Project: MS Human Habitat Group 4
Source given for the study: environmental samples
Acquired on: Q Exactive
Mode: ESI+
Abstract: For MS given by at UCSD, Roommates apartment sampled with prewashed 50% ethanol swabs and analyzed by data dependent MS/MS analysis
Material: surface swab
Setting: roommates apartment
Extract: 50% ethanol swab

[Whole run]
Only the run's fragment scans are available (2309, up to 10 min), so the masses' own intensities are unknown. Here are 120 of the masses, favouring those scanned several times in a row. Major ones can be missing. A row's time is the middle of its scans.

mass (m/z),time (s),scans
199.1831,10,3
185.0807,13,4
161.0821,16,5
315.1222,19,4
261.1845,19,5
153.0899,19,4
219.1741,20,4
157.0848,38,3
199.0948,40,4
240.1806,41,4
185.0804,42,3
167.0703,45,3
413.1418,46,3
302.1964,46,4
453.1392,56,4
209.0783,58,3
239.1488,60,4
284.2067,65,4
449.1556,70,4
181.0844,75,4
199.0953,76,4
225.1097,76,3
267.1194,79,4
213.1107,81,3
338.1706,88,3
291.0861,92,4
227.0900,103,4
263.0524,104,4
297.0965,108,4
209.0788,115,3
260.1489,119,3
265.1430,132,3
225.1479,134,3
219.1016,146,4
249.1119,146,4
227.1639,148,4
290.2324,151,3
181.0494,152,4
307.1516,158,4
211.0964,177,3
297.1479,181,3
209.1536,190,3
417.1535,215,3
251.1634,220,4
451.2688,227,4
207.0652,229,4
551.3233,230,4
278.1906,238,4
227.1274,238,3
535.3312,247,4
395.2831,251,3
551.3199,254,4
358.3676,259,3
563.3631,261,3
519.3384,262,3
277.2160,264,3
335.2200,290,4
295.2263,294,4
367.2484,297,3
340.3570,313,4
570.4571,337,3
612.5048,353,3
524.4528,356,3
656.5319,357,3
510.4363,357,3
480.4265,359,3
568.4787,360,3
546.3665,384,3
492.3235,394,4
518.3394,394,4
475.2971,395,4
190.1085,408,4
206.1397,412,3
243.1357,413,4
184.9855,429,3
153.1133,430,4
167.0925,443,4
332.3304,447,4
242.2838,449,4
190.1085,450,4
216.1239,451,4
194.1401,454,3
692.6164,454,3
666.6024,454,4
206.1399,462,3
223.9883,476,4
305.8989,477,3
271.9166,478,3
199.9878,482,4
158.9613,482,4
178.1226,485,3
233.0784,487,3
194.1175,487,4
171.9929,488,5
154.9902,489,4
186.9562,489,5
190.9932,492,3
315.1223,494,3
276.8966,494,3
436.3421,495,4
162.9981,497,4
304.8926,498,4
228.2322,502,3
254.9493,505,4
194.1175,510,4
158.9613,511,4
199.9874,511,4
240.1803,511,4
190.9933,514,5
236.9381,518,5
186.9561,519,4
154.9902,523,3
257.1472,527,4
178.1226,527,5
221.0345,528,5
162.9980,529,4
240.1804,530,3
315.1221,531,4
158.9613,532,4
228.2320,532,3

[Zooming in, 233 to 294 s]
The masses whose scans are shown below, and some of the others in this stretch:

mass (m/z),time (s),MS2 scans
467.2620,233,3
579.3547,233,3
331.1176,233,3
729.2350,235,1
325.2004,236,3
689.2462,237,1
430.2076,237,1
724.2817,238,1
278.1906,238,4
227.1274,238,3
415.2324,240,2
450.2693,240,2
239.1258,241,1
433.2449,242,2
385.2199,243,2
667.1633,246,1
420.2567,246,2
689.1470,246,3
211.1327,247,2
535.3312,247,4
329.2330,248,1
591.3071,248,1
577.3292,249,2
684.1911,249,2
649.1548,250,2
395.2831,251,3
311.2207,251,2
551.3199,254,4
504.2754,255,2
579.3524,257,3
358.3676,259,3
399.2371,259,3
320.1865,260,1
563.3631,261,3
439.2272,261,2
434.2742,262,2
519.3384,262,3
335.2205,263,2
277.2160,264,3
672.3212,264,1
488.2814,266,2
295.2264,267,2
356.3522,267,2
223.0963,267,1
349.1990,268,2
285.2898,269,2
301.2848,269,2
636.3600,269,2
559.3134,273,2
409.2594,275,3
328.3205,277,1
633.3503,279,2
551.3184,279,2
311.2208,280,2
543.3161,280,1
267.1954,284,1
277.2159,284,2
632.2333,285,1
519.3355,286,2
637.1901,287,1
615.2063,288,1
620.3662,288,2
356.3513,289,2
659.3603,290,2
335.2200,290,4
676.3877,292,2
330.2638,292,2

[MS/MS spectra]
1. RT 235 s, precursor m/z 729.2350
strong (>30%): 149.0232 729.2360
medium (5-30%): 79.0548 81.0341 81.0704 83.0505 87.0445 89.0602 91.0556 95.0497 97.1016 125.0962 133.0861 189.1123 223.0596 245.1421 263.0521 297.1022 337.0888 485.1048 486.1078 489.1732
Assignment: Candidate ion formulas, none certain: C31H41N2O18+, score 0.36. Low-mass fragments fit 133.0861 C6H13O3+, 97.1016 C7H13+, 95.0497 C6H7O+, 89.0602 C4H9O2+, 87.0445 C4H7O2+, 81.0704 C6H9+, 81.0341 C5H5O+, 79.0548 C6H7+.

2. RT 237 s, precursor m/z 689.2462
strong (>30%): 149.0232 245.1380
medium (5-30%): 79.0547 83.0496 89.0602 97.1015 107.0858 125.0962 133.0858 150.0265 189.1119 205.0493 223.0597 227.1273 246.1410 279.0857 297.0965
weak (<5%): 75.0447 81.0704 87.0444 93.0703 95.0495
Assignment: Candidate ion formulas, none certain: C34H41O15+, score 0.23; C31H45O15S+, score 0.20. Low-mass fragments fit 107.0858 C8H11+, 97.1015 C7H13+, 89.0602 C4H9O2+, 83.0496 C5H7O+, 79.0547 C6H7+.

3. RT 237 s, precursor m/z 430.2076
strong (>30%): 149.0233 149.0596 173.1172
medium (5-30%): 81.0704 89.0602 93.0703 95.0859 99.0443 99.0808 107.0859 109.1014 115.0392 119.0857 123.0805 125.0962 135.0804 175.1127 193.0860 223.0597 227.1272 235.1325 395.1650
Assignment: Ion formula probably C20H32NO9+. Another ion of the same compound would help confirm this.
Assigned peaks:
- m/z 81.0704 C6H9+
- m/z 89.0602 C4H9O2+
- m/z 93.0703 C7H9+
- m/z 95.0859 C7H11+
- m/z 99.0443 C5H7O2+
- m/z 99.0808 C6H11O+
- m/z 107.0859 C8H11+
- m/z 109.1014 C8H13+
- m/z 115.0392 C5H7O3+
- m/z 119.0857 C9H11+
- m/z 135.0804 C9H11O+
- m/z 149.0233 C8H5O3+
- m/z 149.0596 C9H9O2+
- m/z 173.1172 C9H17O3+
- m/z 175.1127 C12H15O+
- m/z 193.0860 C11H13O3+
- m/z 223.0597 C11H11O5+
- m/z 227.1272 C12H19O4+
- m/z 235.1325 C14H19O3+

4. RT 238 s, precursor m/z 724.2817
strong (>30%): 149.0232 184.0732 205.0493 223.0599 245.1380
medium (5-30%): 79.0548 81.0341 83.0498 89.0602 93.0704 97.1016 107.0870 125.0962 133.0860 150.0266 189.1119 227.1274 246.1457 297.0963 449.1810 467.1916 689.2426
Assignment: Candidate ion formulas, none certain: C34H46NO16+, score 0.71. Top candidate: [M+NH4]+ of C34H42O16. If C34H46NO16+: assigned product ions: 689.2426 C34H41O15+, 467.1916 C23H31O10+, 449.1810 C23H29O9+, 297.0963 C14H17O7+, 245.1380 C12H21O5+, 227.1274 C12H19O4+, 223.0599 C11H11O5+, 205.0493 C11H9O4+, 189.1119 C9H17O4+, 149.0232 C8H5O3+, 133.0860 C6H13O3+, 97.1016 C7H13+, 93.0704 C7H9+, 89.0602 C4H9O2+, 83.0498 C5H7O+, 81.0341 C5H5O+, 79.0548 C6H7+.

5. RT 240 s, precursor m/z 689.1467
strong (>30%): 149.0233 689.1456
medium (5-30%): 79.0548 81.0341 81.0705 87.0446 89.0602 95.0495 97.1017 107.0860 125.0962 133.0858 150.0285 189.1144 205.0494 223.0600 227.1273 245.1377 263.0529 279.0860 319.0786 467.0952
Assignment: Candidate ion formulas, none certain: C33H30NaO15+, score 0.23. Low-mass fragments fit 133.0858 C6H13O3+, 107.0860 C8H11+, 97.1017 C7H13+, 95.0495 C6H7O+, 89.0602 C4H9O2+, 87.0446 C4H7O2+, 81.0705 C6H9+, 81.0341 C5H5O+, 79.0548 C6H7+.

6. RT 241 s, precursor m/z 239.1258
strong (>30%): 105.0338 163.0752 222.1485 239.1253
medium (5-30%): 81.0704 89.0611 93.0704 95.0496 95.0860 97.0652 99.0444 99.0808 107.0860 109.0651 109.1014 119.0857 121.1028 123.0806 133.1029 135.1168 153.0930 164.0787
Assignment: C11H20NaO4+; most likely C11H20O4 as [M+Na]+. No structure assigned. Another ion of the same compound would help confirm this.
Assigned peaks:
- m/z 81.0704 C6H9+
- m/z 93.0704 C7H9+
- m/z 95.0496 C6H7O+
- m/z 95.0860 C7H11+
- m/z 97.0652 C6H9O+
- m/z 99.0444 C5H7O2+
- m/z 99.0808 C6H11O+
- m/z 105.0338 C7H5O+
- m/z 107.0860 C8H11+
- m/z 109.0651 C7H9O+
- m/z 109.1014 C8H13+
- m/z 119.0857 C9H11+
- m/z 135.1168 C10H15+
- m/z 239.1253 C11H20NaO4+ precursor

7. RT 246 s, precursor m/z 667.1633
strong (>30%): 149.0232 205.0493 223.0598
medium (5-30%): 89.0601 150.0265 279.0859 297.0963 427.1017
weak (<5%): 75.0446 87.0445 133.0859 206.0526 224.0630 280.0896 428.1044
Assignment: Ion formula probably C33H31O15+. Another ion of the same compound would help confirm this.
Assigned peaks:
- m/z 75.0446 C3H7O2+
- m/z 89.0601 C4H9O2+
- m/z 149.0232 C8H5O3+
- m/z 205.0493 C11H9O4+
- m/z 223.0598 C11H11O5+
- m/z 279.0859 C14H15O6+
- m/z 297.0963 C14H17O7+
- m/z 427.1017 C22H19O9+

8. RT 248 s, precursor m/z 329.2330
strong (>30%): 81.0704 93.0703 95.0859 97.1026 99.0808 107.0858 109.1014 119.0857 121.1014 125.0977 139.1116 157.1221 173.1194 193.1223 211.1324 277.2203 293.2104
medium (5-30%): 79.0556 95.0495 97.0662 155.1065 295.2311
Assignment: Composition C18H33O5+; not identified further.
Assigned peaks:
- m/z 81.0704 C6H9+
- m/z 93.0703 C7H9+
- m/z 95.0495 C6H7O+
- m/z 95.0859 C7H11+
- m/z 99.0808 C6H11O+
- m/z 107.0858 C8H11+
- m/z 109.1014 C8H13+
- m/z 119.0857 C9H11+
- m/z 121.1014 C9H13+
- m/z 139.1116 C9H15O+
- m/z 155.1065 C9H15O2+
- m/z 157.1221 C9H17O2+
- m/z 211.1324 C12H19O3+
- m/z 293.2104 C18H29O3+ loss of 2 H2O

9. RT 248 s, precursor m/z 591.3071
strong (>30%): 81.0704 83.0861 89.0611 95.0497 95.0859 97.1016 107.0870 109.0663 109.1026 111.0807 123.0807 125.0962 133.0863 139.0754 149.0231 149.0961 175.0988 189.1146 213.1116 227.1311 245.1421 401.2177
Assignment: Low-mass fragments fit 149.0961 C10H13O+, 133.0863 C6H13O3+, 111.0807 C7H11O+, 97.1016 C7H13+, 95.0859 C7H11+, 95.0497 C6H7O+, 83.0861 C6H11+, 81.0704 C6H9+.

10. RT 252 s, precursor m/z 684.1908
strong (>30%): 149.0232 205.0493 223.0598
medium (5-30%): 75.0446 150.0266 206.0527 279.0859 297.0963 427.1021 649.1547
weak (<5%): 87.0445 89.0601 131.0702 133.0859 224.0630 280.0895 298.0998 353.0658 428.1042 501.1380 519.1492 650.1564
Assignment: C33H34NO15+; most likely C33H30O15 as [M+NH4]+. No structure assigned.
Candidates for C33H30O15 [M+NH4]+, with the chance of each:
- O=C(O)c1ccccc1C(=O)OCC(O)COC(=O)c1ccccc1C(=O)OCC(O)COC(=O)c1ccccc1C(=O)OCC1CO1 (in silico), p=0.15
- other, p=0.85
Assigned peaks:
- m/z 75.0446 C3H7O2+
- m/z 149.0232 C8H5O3+
- m/z 205.0493 C11H9O4+
- m/z 223.0598 C11H11O5+
- m/z 279.0859 C14H15O6+
- m/z 297.0963 C14H17O7+
- m/z 427.1021 C22H19O9+
- m/z 649.1547 C33H29O14+ loss of H2O + NH3

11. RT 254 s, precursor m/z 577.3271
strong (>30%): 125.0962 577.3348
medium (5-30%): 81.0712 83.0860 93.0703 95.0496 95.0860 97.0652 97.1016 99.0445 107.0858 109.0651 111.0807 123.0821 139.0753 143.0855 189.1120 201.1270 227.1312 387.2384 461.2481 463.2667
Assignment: Low-mass fragments fit 143.0855 C11H11+, 111.0807 C7H11O+, 109.0651 C7H9O+, 107.0858 C8H11+, 99.0445 C5H7O2+, 97.1016 C7H13+, 97.0652 C6H9O+, 95.0860 C7H11+, 95.0496 C6H7O+, 93.0703 C7H9+, 83.0860 C6H11+.

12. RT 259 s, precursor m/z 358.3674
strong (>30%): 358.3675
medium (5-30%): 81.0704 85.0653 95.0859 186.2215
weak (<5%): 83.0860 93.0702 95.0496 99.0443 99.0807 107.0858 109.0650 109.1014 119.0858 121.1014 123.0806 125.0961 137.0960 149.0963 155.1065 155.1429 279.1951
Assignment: Ion formula probably C22H48NO2+. A better scan would help confirm this.
Assigned peaks:
- m/z 81.0704 C6H9+
- m/z 83.0860 C6H11+
- m/z 85.0653 C5H9O+
- m/z 93.0702 C7H9+
- m/z 95.0859 C7H11+
- m/z 99.0807 C6H11O+
- m/z 107.0858 C8H11+
- m/z 109.1014 C8H13+
- m/z 121.1014 C9H13+
- m/z 155.1429 C10H19O+
- m/z 186.2215 C12H28N+
- m/z 358.3675 C22H48NO2+ precursor

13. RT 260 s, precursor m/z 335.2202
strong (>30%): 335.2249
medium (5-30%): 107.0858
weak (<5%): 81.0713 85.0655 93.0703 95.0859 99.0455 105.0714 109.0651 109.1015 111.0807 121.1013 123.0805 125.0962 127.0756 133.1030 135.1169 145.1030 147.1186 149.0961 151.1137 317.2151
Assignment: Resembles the [M+H-H2O]+ spectrum of FA 18:3;O2 (m/z 293.2111); the precursor differs by +C2H2O. (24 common, 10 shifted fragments) Ion formula C20H31O4+. The scaffold is a hypothesis.
Assigned peaks:
- m/z 85.0655 C5H9O+
- m/z 93.0703 C7H9+
- m/z 95.0859 C7H11+
- m/z 107.0858 C8H11+
- m/z 109.0651 C7H9O+
- m/z 109.1015 C8H13+
- m/z 111.0807 C7H11O+
- m/z 121.1013 C9H13+
- m/z 127.0756 C7H11O2+
- m/z 135.1169 C10H15+
- m/z 149.0961 C10H13O+
- m/z 335.2249 C20H31O4+ precursor

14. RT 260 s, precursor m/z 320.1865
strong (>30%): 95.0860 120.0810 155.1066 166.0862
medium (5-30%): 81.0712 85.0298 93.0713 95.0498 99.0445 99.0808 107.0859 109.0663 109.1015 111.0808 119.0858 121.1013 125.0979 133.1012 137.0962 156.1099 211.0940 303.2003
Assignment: C18H26NO4+; most likely C18H25NO4 as [M+H]+. No structure assigned.
Assigned peaks:
- m/z 95.0498 C6H7O+
- m/z 95.0860 C7H11+
- m/z 99.0445 C5H7O2+
- m/z 99.0808 C6H11O+
- m/z 107.0859 C8H11+
- m/z 109.1015 C8H13+
- m/z 111.0808 C7H11O+
- m/z 119.0858 C9H11+
- m/z 120.0810 C8H10N+
- m/z 121.1013 C9H13+
- m/z 133.1012 C10H13+
- m/z 137.0962 C9H13O+
- m/z 155.1066 C9H15O2+
- m/z 166.0862 C9H12NO2+

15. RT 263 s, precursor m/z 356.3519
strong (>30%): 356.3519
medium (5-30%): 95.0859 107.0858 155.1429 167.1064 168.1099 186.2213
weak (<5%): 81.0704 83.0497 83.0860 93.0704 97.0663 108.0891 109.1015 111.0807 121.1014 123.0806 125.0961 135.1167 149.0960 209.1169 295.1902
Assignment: Ion formula probably C22H46NO2+.
Assigned peaks:
- m/z 81.0704 C6H9+
- m/z 83.0497 C5H7O+
- m/z 83.0860 C6H11+
- m/z 93.0704 C7H9+
- m/z 95.0859 C7H11+
- m/z 107.0858 C8H11+
- m/z 109.1015 C8H13+
- m/z 111.0807 C7H11O+
- m/z 121.1014 C9H13+
- m/z 135.1167 C10H15+
- m/z 155.1429 C10H19O+
- m/z 186.2213 C12H28N+
- m/z 356.3519 C22H46NO2+ precursor

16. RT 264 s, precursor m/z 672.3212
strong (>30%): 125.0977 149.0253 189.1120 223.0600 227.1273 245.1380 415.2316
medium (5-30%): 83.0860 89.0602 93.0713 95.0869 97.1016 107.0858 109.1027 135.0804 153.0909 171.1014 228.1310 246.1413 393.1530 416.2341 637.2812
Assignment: Low-mass fragments fit 135.0804 C9H11O+, 107.0858 C8H11+, 97.1016 C7H13+, 89.0602 C4H9O2+, 83.0860 C6H11+.

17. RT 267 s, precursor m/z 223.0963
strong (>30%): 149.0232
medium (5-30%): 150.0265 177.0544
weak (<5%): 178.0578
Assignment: Diethyl phthalate, CCOC(=O)c1ccccc1C(=O)OCC; C12H14O4, [M+H]+. No standard was run.
Candidates for C12H14O4 [M+H]+, with the chance of each:
- Diethyl phthalate, CCOC(=O)c1ccccc1C(=O)OCC, p=0.91
- other, p=0.09
Assigned peaks:
- m/z 149.0232 C8H5O3+ loss of C4H10O
- m/z 177.0544 C10H9O3+ loss of C2H6O

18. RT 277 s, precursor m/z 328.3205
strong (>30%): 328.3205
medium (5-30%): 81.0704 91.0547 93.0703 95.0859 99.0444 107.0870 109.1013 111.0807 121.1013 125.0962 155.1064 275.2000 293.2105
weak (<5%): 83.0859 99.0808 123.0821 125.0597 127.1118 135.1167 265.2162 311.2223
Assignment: Ion formula probably C20H42NO2+. This spectrum alone may not be enough to confirm it.
Assigned peaks:
- m/z 81.0704 C6H9+
- m/z 83.0859 C6H11+
- m/z 91.0547 C7H7+
- m/z 93.0703 C7H9+
- m/z 95.0859 C7H11+
- m/z 99.0444 C5H7O2+
- m/z 99.0808 C6H11O+
- m/z 109.1013 C8H13+
- m/z 111.0807 C7H11O+
- m/z 121.1013 C9H13+
- m/z 127.1118 C8H15O+
- m/z 135.1167 C10H15+
- m/z 155.1064 C9H15O2+
- m/z 328.3205 C20H42NO2+ precursor

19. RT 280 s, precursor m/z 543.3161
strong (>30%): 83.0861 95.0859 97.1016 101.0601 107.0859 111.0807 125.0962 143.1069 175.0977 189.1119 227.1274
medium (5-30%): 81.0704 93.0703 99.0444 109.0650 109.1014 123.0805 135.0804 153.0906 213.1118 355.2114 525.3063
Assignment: Ion formula probably C28H47O10+.
Assigned peaks:
- m/z 81.0704 C6H9+
- m/z 83.0861 C6H11+
- m/z 93.0703 C7H9+
- m/z 95.0859 C7H11+
- m/z 97.1016 C7H13+
- m/z 99.0444 C5H7O2+
- m/z 101.0601 C5H9O2+
- m/z 107.0859 C8H11+
- m/z 109.0650 C7H9O+
- m/z 109.1014 C8H13+
- m/z 111.0807 C7H11O+
- m/z 135.0804 C9H11O+
- m/z 143.1069 C8H15O2+
- m/z 153.0906 C9H13O2+
- m/z 175.0977 C8H15O4+
- m/z 189.1119 C9H17O4+
- m/z 213.1118 C11H17O4+
- m/z 227.1274 C12H19O4+
- m/z 355.2114 C19H31O6+
- m/z 525.3063 C28H45O9+ loss of H2O

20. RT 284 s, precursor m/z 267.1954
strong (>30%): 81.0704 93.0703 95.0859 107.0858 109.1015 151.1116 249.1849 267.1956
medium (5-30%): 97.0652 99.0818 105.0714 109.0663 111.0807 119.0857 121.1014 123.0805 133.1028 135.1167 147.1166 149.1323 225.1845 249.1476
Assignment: Composition C16H27O3+; not identified further.
Assigned peaks:
- m/z 81.0704 C6H9+
- m/z 93.0703 C7H9+
- m/z 95.0859 C7H11+
- m/z 97.0652 C6H9O+
- m/z 107.0858 C8H11+
- m/z 109.1015 C8H13+
- m/z 111.0807 C7H11O+
- m/z 119.0857 C9H11+
- m/z 121.1014 C9H13+
- m/z 135.1167 C10H15+
- m/z 147.1166 C11H15+
- m/z 149.1323 C11H17+
- m/z 151.1116 C10H15O+
- m/z 225.1845 C14H25O2+ loss of C2H2O
- m/z 249.1849 C16H25O2+ loss of H2O
- m/z 267.1956 C16H27O3+ precursor

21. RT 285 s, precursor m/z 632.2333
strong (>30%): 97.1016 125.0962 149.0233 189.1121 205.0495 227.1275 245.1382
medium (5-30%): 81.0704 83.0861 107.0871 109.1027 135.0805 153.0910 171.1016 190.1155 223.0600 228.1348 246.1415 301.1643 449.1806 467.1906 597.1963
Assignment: Ion formula probably C31H38NO13+.
Assigned peaks:
- m/z 81.0704 C6H9+
- m/z 83.0861 C6H11+
- m/z 97.1016 C7H13+
- m/z 135.0805 C9H11O+
- m/z 149.0233 C8H5O3+
- m/z 153.0910 C9H13O2+
- m/z 171.1016 C9H15O3+
- m/z 189.1121 C9H17O4+
- m/z 205.0495 C11H9O4+
- m/z 223.0600 C11H11O5+
- m/z 227.1275 C12H19O4+
- m/z 245.1382 C12H21O5+
- m/z 301.1643 C15H25O6+
- m/z 449.1806 C23H29O9+
- m/z 467.1906 C23H31O10+
- m/z 597.1963 C31H33O12+ loss of H2O + NH3

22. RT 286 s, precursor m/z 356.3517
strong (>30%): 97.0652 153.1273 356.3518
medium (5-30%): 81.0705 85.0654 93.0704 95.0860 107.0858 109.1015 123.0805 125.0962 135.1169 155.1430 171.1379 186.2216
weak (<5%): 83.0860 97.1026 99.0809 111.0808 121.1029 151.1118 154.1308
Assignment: Composition C22H46NO2+; not identified further.
Assigned peaks:
- m/z 81.0705 C6H9+
- m/z 83.0860 C6H11+
- m/z 85.0654 C5H9O+
- m/z 93.0704 C7H9+
- m/z 95.0860 C7H11+
- m/z 97.0652 C6H9O+
- m/z 99.0809 C6H11O+
- m/z 107.0858 C8H11+
- m/z 109.1015 C8H13+
- m/z 111.0808 C7H11O+
- m/z 135.1169 C10H15+
- m/z 151.1118 C10H15O+
- m/z 153.1273 C10H17O+
- m/z 155.1430 C10H19O+
- m/z 171.1379 C10H19O2+
- m/z 186.2216 C12H28N+
- m/z 356.3518 C22H46NO2+ precursor

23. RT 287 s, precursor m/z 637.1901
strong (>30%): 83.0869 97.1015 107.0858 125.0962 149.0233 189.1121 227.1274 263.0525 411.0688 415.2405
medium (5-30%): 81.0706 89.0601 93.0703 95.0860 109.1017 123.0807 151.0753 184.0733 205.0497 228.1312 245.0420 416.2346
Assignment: Low-mass fragments fit 109.1017 C8H13+, 107.0858 C8H11+, 97.1015 C7H13+, 95.0860 C7H11+, 93.0703 C7H9+, 89.0601 C4H9O2+, 81.0706 C6H9+.

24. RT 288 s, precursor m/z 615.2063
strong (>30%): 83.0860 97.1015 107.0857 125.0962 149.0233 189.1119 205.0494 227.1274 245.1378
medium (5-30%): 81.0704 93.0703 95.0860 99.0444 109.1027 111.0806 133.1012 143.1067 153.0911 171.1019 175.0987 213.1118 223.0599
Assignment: Candidate ion formulas, none certain: C31H35O13+, score 0.78. Top candidate: [M+H]+ of C31H34O13. If C31H35O13+: fragment formulas: 245.1378 C12H21O5+, 227.1274 C12H19O4+, 223.0599 C11H11O5+, 213.1118 C11H17O4+, 205.0494 C11H9O4+, 189.1119 C9H17O4+, 171.1019 C9H15O3+, 153.0911 C9H13O2+, 149.0233 C8H5O3+, 143.1067 C8H15O2+, 133.1012 C10H13+, 111.0806 C7H11O+, 107.0857 C8H11+, 99.0444 C5H7O2+, 97.1015 C7H13+, 95.0860 C7H11+, 93.0703 C7H9+, 83.0860 C6H11+, 81.0704 C6H9+.

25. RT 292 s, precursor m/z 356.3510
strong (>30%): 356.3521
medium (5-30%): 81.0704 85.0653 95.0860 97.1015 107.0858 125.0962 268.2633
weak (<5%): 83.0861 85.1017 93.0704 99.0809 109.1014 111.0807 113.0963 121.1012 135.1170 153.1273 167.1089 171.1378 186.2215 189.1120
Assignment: Ion formula probably C22H46NO2+.
Assigned peaks:
- m/z 81.0704 C6H9+
- m/z 83.0861 C6H11+
- m/z 85.0653 C5H9O+
- m/z 85.1017 C6H13+
- m/z 93.0704 C7H9+
- m/z 95.0860 C7H11+
- m/z 97.1015 C7H13+
- m/z 99.0809 C6H11O+
- m/z 107.0858 C8H11+
- m/z 109.1014 C8H13+
- m/z 111.0807 C7H11O+
- m/z 113.0963 C7H13O+
- m/z 121.1012 C9H13+
- m/z 135.1170 C10H15+
- m/z 153.1273 C10H17O+
- m/z 171.1378 C10H19O2+
- m/z 186.2215 C12H28N+
- m/z 268.2633 C17H34NO+ loss of C5H12O
- m/z 356.3521 C22H46NO2+ precursor

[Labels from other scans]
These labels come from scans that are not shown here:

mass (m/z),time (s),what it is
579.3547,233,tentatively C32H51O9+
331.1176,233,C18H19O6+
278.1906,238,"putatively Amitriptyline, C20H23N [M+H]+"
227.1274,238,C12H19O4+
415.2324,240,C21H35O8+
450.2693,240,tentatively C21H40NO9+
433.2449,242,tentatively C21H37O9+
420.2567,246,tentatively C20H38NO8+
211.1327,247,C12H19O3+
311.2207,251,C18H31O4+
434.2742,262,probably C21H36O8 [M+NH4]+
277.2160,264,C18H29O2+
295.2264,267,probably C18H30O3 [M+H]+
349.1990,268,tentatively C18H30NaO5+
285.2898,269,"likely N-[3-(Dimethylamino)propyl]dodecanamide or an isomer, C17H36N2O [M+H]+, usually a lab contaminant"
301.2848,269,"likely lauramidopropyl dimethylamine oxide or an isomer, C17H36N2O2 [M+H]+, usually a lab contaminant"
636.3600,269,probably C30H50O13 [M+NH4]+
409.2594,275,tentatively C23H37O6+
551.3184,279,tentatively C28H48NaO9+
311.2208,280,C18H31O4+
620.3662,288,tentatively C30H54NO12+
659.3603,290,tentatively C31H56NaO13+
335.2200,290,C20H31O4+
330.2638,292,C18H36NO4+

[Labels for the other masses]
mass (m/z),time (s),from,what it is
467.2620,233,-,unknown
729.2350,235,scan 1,unknown
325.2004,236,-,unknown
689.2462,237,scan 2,unknown
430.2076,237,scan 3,tentatively C20H32NO9+
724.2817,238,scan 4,unknown
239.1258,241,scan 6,probably C11H20O4 [M+Na]+
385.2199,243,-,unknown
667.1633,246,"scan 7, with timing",probably [M+H]+ of the molecule that gives 684.1911 (C33H30O15)
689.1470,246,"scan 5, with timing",probably [M+Na]+ of the molecule that gives 684.1911 (C33H30O15)
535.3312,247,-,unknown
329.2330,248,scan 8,C18H33O5+
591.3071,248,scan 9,unknown
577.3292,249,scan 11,unknown
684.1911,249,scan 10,probably C33H30O15 [M+NH4]+
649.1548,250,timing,probably [M+H-H2O]+ of the molecule that gives 684.1911 (C33H30O15)
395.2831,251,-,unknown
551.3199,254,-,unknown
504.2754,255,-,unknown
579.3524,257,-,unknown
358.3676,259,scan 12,tentatively C22H48NO2+
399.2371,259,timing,probably [M+H-H2O]+ of the molecule that gives 434.2742 (C21H36O8)
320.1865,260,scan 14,probably C18H25NO4 [M+H]+
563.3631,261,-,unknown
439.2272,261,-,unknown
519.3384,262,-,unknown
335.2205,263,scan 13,C20H31O4+
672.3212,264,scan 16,unknown
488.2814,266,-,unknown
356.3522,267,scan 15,tentatively C22H46NO2+
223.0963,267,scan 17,"Diethyl phthalate, C12H14O4 [M+H]+, usually a lab contaminant"
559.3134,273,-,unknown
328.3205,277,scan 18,tentatively C20H42NO2+
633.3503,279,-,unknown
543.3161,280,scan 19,tentatively C28H47O10+
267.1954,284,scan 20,C16H27O3+
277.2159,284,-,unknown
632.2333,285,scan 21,tentatively C31H38NO13+
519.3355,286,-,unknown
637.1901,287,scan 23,unknown
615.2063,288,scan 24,unknown
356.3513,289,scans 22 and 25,C22H46NO2+
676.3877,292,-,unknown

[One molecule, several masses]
- At 249 s, 4 masses probably come from one molecule, C33H30O15: 684.1911 [M+NH4]+, 667.1633 [M+H]+, 689.1470 [M+Na]+ and 649.1548 [M+H-H2O]+.
- At 262 s, 2 masses probably come from one molecule, C21H36O8: 434.2742 [M+NH4]+ and 399.2371 [M+H-H2O]+.